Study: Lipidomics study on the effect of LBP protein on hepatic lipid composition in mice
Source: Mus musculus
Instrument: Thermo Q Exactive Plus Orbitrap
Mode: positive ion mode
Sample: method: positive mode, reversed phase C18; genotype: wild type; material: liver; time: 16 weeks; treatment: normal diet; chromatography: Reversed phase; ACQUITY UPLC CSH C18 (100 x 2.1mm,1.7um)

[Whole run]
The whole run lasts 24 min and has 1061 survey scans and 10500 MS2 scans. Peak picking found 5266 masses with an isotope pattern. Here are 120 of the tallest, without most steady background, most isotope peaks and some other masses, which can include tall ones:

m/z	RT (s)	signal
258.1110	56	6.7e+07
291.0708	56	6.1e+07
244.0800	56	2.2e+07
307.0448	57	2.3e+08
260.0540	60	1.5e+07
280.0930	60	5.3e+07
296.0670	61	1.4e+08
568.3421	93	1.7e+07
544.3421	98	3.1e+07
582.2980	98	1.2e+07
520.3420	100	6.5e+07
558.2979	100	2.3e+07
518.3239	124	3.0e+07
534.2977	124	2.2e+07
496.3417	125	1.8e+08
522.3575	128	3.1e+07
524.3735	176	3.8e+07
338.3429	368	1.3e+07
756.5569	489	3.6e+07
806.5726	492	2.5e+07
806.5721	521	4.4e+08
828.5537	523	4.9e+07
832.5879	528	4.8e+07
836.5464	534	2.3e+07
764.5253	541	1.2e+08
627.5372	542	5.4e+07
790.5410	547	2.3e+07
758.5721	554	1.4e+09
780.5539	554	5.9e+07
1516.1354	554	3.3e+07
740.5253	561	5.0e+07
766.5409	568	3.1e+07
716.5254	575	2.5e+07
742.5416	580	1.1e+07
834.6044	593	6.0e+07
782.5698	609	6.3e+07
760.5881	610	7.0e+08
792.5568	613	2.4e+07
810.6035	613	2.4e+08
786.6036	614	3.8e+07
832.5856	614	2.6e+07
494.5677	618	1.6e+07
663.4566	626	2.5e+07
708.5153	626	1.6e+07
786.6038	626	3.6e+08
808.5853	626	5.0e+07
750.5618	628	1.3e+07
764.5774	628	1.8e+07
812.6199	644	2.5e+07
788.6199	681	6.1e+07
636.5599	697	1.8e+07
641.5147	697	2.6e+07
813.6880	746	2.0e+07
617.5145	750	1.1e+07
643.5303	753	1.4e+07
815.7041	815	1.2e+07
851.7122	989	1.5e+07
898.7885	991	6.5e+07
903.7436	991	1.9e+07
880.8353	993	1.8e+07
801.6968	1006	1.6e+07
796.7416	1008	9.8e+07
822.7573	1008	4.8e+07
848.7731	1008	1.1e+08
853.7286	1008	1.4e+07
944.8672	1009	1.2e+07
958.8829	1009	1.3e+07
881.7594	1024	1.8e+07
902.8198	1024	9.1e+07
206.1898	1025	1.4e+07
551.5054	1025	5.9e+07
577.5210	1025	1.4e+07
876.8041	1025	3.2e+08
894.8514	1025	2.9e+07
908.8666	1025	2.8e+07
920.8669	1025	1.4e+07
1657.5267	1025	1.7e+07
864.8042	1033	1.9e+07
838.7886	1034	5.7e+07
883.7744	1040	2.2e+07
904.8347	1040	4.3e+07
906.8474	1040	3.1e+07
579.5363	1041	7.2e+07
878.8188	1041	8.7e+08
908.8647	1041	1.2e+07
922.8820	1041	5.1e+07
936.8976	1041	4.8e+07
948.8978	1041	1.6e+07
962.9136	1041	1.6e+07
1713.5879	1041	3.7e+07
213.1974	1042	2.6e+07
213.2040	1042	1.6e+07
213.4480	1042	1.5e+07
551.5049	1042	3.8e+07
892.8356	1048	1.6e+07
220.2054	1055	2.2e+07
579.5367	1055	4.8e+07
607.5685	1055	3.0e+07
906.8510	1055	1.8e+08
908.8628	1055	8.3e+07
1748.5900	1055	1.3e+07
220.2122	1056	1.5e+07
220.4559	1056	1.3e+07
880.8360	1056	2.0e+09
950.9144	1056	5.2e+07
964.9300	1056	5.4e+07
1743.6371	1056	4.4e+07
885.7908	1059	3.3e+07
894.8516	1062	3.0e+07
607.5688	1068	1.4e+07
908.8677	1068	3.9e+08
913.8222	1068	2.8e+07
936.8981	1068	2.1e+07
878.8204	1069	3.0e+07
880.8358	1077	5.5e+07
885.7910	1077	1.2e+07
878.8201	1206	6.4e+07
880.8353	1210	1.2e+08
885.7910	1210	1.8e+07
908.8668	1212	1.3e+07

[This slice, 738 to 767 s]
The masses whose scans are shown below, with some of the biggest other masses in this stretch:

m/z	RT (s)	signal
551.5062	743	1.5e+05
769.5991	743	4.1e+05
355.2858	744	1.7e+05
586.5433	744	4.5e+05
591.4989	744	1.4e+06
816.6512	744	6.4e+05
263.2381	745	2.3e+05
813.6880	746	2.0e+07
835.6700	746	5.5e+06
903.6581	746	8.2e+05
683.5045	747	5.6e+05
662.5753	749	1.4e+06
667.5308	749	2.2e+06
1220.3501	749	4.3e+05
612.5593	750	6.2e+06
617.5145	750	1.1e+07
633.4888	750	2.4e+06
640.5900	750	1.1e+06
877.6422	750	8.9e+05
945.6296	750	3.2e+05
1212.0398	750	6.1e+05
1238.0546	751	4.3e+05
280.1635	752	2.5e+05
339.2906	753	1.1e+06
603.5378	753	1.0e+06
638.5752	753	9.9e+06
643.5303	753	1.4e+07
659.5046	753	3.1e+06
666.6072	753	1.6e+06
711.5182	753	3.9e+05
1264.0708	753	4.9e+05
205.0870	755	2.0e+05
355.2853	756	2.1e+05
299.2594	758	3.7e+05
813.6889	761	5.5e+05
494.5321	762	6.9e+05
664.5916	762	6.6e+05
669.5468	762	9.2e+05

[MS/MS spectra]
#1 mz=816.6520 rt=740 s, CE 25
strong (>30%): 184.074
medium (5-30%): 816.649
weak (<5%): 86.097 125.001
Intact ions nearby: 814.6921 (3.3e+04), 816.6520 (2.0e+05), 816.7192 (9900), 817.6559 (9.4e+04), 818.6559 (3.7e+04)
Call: [M+H]+ of PC 38:1, C46H90NO8P. (p = 0.97).
Fragment ions:
- 816.649 = precursor
- 184.074 = C5H15NO4P+
- 86.097 = C5H12N+

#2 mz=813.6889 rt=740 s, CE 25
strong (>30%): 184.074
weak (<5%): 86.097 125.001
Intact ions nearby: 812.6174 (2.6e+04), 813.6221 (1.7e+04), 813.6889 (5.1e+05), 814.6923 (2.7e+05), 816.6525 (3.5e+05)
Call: [M+H]+ of SM 42:2;O2, C47H93N2O6P. (p = 0.98).
Fragment ions:
- 184.074 = C5H15NO4P+
- 86.097 = C5H12N+

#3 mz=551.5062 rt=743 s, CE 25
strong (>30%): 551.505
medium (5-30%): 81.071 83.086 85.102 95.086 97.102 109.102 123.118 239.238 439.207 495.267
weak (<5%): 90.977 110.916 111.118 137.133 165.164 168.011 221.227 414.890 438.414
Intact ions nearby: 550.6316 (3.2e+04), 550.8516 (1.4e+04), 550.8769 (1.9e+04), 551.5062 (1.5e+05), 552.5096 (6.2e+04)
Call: Ion formula C35H67O4+; adduct and structure open. (p = 1.00). Class: Glycerolipids.
Fragment ions:
- 551.505 = precursor
- 165.164 = C12H21+
- 137.133 = C10H17+
- 123.118 = C9H15+
- 111.118 = C8H15+
- 109.102 = C8H13+
- 97.102 = C7H13+
- 95.086 = C7H11+
- 85.102 = C6H13+
- 83.086 = C6H11+
- 81.071 = C6H9+

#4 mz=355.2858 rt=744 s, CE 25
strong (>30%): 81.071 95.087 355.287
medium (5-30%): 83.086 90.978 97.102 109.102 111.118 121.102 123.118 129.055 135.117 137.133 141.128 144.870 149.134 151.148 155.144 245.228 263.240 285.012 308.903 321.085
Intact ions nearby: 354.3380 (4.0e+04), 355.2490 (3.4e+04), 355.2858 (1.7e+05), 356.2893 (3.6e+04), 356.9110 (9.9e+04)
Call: Ion formula C21H39O4+; adduct and structure open. (p = 0.95).
Fragment ions:
- 355.287 = precursor
- 263.240 = C18H31O+ (C3H8O3 lost)
- 245.228 = C18H29+
- 155.144 = C10H19O+
- 149.134 = C11H17+
- 141.128 = C9H17O+
- 137.133 = C10H17+
- 129.055 = C6H9O3+
- 123.118 = C9H15+
- 121.102 = C9H13+
- 111.118 = C8H15+
- 109.102 = C8H13+
- 97.102 = C7H13+
- 95.087 = C7H11+
- 83.086 = C6H11+
- 81.071 = C6H9+

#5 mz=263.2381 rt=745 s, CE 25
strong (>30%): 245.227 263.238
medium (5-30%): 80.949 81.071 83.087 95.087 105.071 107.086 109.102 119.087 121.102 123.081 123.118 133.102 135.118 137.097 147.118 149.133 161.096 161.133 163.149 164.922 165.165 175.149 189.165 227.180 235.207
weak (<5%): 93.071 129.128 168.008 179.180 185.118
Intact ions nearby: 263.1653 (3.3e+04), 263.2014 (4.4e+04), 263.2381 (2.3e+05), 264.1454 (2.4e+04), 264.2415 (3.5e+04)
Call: Ion formula C18H31O+; adduct and structure open. (p = 1.00). Class: Fatty Acyls.
Fragment ions:
- 263.238 = precursor
- 245.227 = C18H29+ (H2O lost)
- 235.207 = C16H27O+ (C2H4 lost)
- 189.165 = C14H21+ (C4H10O lost)
- 175.149 = C13H19+ (C5H12O lost)
- 165.165 = C12H21+ (C6H10O lost)
- 163.149 = C12H19+ (C6H12O lost)
- 161.133 = C12H17+ (C6H14O lost)
- 149.133 = C11H17+ (C7H14O lost)
- 147.118 = C11H15+ (C7H16O lost)
- 137.097 = C9H13O+ (C9H18 lost)
- 135.118 = C10H15+ (C8H16O lost)
- 133.102 = C10H13+ (C8H18O lost)
- 129.128 = C8H17O+ (C10H14 lost)
- 123.118 = C9H15+ (C9H16O lost)
- 123.081 = C8H11O+ (C10H20 lost)
- 121.102 = C9H13+ (C9H18O lost)
- 119.087 = C9H11+ (C9H20O lost)
- 109.102 = C8H13+ (C10H18O lost)
- 107.086 = C8H11+ (C10H20O lost)
- 105.071 = C8H9+ (C10H22O lost)
- 95.087 = C7H11+ (C11H20O lost)
- 93.071 = C7H9+ (C11H22O lost)
- 83.087 = C6H11+ (C12H20O lost)
- 81.071 = C6H9+ (C12H22O lost)

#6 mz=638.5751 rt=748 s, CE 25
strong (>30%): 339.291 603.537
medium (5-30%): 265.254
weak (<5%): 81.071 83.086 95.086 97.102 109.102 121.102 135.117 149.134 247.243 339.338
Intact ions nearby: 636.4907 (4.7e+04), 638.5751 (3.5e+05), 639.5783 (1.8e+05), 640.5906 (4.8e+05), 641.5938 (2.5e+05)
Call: DG 18:1_18:1, C39H72O5, [M+NH4]+; diacylglycerol by its class-specific fragments.
Fragment ions:
- 83.086 = C6H11+

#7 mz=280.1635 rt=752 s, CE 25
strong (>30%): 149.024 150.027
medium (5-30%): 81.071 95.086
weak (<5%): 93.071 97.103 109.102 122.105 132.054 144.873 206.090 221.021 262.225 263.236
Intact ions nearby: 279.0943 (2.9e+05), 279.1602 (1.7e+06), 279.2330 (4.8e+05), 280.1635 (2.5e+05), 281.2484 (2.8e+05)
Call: [M+H]+ of C16H22O4; a weak lead is 2-O-butan-2-yl 1-O-butyl benzene-1,2-dicarboxylate, CCCCOC(=O)c1ccccc1C(=O)OC(C)CC or something close to it. (p = 0.50) Class: Benzene and substituted derivatives. The selected precursor is its M+1 isotope peak.

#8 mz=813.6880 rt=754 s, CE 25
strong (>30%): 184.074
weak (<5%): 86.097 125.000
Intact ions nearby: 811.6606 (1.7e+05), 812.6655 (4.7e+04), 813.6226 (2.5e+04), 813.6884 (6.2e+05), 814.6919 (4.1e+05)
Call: [M+H]+ of SM 42:2;O2, C47H93N2O6P. (p = 0.98).
Fragment ions:
- 184.074 = C5H15NO4P+
- 86.097 = C5H12N+

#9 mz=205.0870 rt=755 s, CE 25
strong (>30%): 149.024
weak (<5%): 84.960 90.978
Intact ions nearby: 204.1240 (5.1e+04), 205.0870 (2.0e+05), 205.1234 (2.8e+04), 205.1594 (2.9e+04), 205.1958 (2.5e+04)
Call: Ion formula C12H13O3+; adduct and structure open. (p = 0.92).
Chance of each structure for C12H14O4 [M+H-H2O]+:
- Diethyl phthalate, CCOC(=O)c1ccccc1C(=O)OCC, p=27%
- Monobutyl phthalate, CCCCOC(=O)c1ccccc1C(=O)O, p=3%
- something else, p=70%
Fragment ions:
- 149.024 = C8H5O3+ (C4H8 lost)

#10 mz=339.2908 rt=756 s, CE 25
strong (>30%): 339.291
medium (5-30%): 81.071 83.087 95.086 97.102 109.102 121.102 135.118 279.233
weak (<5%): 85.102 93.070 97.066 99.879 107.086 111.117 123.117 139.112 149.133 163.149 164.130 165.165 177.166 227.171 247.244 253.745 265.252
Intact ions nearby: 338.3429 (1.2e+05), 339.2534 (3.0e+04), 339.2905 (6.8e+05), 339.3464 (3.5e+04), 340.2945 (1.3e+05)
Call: Ion formula C21H39O3+; adduct and structure open. (p = 1.00). Class: Glycerolipids. May be an in-source fragment.
Fragment ions:
- 339.291 = precursor
- 247.244 = C18H31+ (C3H8O3 lost)
- 177.166 = C13H21+ (C8H18O3 lost)
- 165.165 = C12H21+ (C9H18O3 lost)
- 163.149 = C12H19+ (C9H20O3 lost)
- 149.133 = C11H17+ (C10H22O3 lost)
- 139.112 = C9H15O+
- 135.118 = C10H15+
- 123.117 = C9H15+
- 121.102 = C9H13+
- 111.117 = C8H15+
- 109.102 = C8H13+
- 107.086 = C8H11+
- 97.102 = C7H13+
- 97.066 = C6H9O+
- 95.086 = C7H11+
- 93.070 = C7H9+
- 85.102 = C6H13+
- 83.087 = C6H11+
- 81.071 = C6H9+

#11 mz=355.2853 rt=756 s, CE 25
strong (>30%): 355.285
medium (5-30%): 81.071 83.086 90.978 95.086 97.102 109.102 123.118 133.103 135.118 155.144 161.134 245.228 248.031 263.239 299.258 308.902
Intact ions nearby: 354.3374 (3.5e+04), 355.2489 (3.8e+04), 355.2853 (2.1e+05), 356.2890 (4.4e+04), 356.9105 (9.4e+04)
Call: Ion formula C21H39O4+; adduct and structure open. (p = 0.99).
Fragment ions:
- 355.285 = precursor
- 263.239 = C18H31O+ (C3H8O3 lost)
- 245.228 = C18H29+
- 161.134 = C12H17+
- 155.144 = C10H19O+
- 135.118 = C10H15+
- 133.103 = C10H13+
- 123.118 = C9H15+
- 109.102 = C8H13+
- 97.102 = C7H13+
- 95.086 = C7H11+
- 83.086 = C6H11+
- 81.071 = C6H9+

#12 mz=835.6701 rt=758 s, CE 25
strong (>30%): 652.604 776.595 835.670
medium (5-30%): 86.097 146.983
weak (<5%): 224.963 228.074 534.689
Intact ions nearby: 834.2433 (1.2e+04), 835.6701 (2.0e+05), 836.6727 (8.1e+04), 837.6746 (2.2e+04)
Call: This mass peaks at the same time as that of scan 2, and the two masses fit one molecule, C47H93N2O6P, as [M+H]+ there and [M+Na]+ here. [M+Na]+ of SM 42:2;O2, C47H93N2O6P. (p = 0.96).
Fragment ions:
- 835.670 = precursor
- 652.604 = C42H79NNaO2+ (C5H14NO4P lost)
- 146.983 = C2H5NaO4P+
- 86.097 = C5H12N+

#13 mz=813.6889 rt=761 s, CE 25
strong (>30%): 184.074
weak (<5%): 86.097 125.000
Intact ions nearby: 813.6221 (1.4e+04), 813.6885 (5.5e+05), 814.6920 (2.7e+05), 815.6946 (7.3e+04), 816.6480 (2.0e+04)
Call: [M+H]+ of SM 42:2;O2, C47H93N2O6P. (p = 0.97).
Fragment ions:
- 184.074 = C5H15NO4P+
- 86.097 = C5H12N+

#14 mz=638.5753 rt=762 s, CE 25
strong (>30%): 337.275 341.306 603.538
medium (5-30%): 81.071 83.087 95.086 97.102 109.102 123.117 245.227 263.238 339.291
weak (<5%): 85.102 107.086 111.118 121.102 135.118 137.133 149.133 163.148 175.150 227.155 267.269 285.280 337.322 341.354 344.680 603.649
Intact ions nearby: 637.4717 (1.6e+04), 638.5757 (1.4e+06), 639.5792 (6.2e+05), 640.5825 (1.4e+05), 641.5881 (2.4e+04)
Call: Fragments are those of a diacylglycerol. Mass fits DG 18:0_18:2, C39H72O5, as [M+NH4]+.
Fragment ions:
- 603.538 = C39H71O4+ (H2O + NH3 lost)
- 339.291 = C21H39O3+
- 263.238 = C18H31O+
- 123.117 = C9H15+
- 109.102 = C8H13+
- 97.102 = C7H13+
- 95.086 = C7H11+
- 83.087 = C6H11+
- 81.071 = C6H9+

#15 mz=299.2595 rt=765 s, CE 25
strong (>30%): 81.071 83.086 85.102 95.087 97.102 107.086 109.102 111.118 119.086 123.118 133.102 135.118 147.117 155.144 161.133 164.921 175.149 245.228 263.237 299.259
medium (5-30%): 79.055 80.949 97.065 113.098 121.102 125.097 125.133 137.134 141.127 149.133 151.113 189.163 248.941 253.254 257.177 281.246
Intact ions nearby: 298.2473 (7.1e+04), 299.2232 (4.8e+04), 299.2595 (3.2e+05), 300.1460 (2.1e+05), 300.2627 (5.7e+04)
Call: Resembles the [M+H]+ spectrum of FA 18:2 (m/z 281.2475); the precursor differs by +H2O. Ion formula C18H35O3+. Treat the relationship as a lead only.
Fragment ions:
- 299.259 = precursor
- 245.228 = C18H29+ (3 H2O lost)
- 161.133 = C12H17+
- 155.144 = C10H19O+ (C8H16O2 lost)
- 151.113 = C10H15O+
- 149.133 = C11H17+
- 147.117 = C11H15+
- 137.134 = C10H17+ (C8H18O3 lost)
- 135.118 = C10H15+
- 133.102 = C10H13+
- 125.133 = C9H17+ (C9H18O3 lost)
- 125.097 = C8H13O+ (C10H22O2 lost)
- 123.118 = C9H15+ (C9H20O3 lost)
- 121.102 = C9H13+
- 119.086 = C9H11+
- 113.098 = C7H13O+ (C11H22O2 lost)
- 111.118 = C8H15+ (C10H20O3 lost)
- 109.102 = C8H13+ (C10H22O3 lost)
- 107.086 = C8H11+
- 97.102 = C7H13+
- 95.087 = C7H11+
- 85.102 = C6H13+
- 83.086 = C6H11+
- 81.071 = C6H9+

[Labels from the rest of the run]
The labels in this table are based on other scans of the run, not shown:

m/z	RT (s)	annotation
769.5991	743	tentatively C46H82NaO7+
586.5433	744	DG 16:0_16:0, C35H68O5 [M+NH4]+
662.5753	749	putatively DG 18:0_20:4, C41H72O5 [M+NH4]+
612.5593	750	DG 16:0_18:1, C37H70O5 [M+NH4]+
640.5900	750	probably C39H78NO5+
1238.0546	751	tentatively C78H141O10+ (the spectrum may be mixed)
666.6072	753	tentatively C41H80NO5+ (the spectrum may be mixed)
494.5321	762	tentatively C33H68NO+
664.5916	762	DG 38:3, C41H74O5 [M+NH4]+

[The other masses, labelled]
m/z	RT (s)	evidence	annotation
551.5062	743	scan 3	C35H67O4+
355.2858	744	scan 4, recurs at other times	C21H39O4+ (perhaps background, or a peak's tail)
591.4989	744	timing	probably [M+Na]+ of the molecule that gives 586.5433 (DG 16:0_16:0)
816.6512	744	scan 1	PC 38:1, C46H90NO8P [M+H]+
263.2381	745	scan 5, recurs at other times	C18H31O+ (perhaps background, or a peak's tail)
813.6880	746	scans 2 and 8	SM 42:2;O2, C47H93N2O6P [M+H]+
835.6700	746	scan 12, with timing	probably [M+Na]+ of the molecule that gives 813.6880 (SM 42:2;O2)
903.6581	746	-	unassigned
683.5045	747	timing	probably [M+K]+ of the molecule that gives 662.5753 (putatively DG 18:0_20:4)
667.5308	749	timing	probably [M+Na]+ of the molecule that gives 662.5753 (putatively DG 18:0_20:4)
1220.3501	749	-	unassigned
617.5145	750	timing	probably [M+Na]+ of the molecule that gives 612.5593 (DG 16:0_18:1)
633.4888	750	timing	probably [M+K]+ of the molecule that gives 612.5593 (DG 16:0_18:1)
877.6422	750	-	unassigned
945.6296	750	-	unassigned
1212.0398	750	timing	probably [2M+Na]+ of the molecule that gives 612.5593 (DG 16:0_18:1)
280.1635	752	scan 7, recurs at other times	perhaps an isotope peak of C16H23O4+ (perhaps background, or a peak's tail)
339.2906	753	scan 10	C21H39O3+
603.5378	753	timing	probably [M+H-H2O]+ of the molecule that gives 638.5752 (DG 18:1_18:1)
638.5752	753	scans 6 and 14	DG 18:1_18:1, C39H72O5 [M+NH4]+
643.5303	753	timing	probably [M+Na]+ of the molecule that gives 638.5752 (DG 18:1_18:1)
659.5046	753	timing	probably [M+K]+ of the molecule that gives 638.5752 (DG 18:1_18:1)
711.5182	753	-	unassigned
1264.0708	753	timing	probably [2M+Na]+ of the molecule that gives 638.5752 (DG 18:1_18:1)
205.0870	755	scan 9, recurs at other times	C12H13O3+ (perhaps background, or a peak's tail)
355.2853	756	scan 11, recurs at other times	C21H39O4+ (perhaps background, or a peak's tail)
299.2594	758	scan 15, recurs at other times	C18H35O3+ (perhaps background, or a peak's tail)
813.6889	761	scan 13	SM 42:2;O2, C47H93N2O6P [M+H]+
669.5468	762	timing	probably [M+Na]+ of the molecule that gives 664.5916 (DG 38:3)

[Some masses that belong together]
- At 744 s, 2 masses probably come from one molecule, DG 16:0_16:0 (C35H68O5): 586.5433 [M+NH4]+ and 591.4989 [M+Na]+.
- At 746 s, 2 masses probably come from one molecule, SM 42:2;O2 (C47H93N2O6P): 813.6880 [M+H]+ and 835.6700 [M+Na]+.
- At 749 s, 3 masses probably come from one molecule, putatively DG 18:0_20:4 (C41H72O5): 662.5753 [M+NH4]+, 667.5308 [M+Na]+ and 683.5045 [M+K]+.
- At 750 s, 4 masses probably come from one molecule, DG 16:0_18:1 (C37H70O5): 612.5593 [M+NH4]+, 617.5145 [M+Na]+, 633.4888 [M+K]+ and 1212.0398 [2M+Na]+.
- At 753 s, 5 masses probably come from one molecule, DG 18:1_18:1 (C39H72O5): 638.5752 [M+NH4]+, 643.5303 [M+Na]+, 659.5046 [M+K]+, 603.5378 [M+H-H2O]+ and 1264.0708 [2M+Na]+.
- At 762 s, 2 masses probably come from one molecule, DG 38:3 (C41H74O5): 664.5916 [M+NH4]+ and 669.5468 [M+Na]+.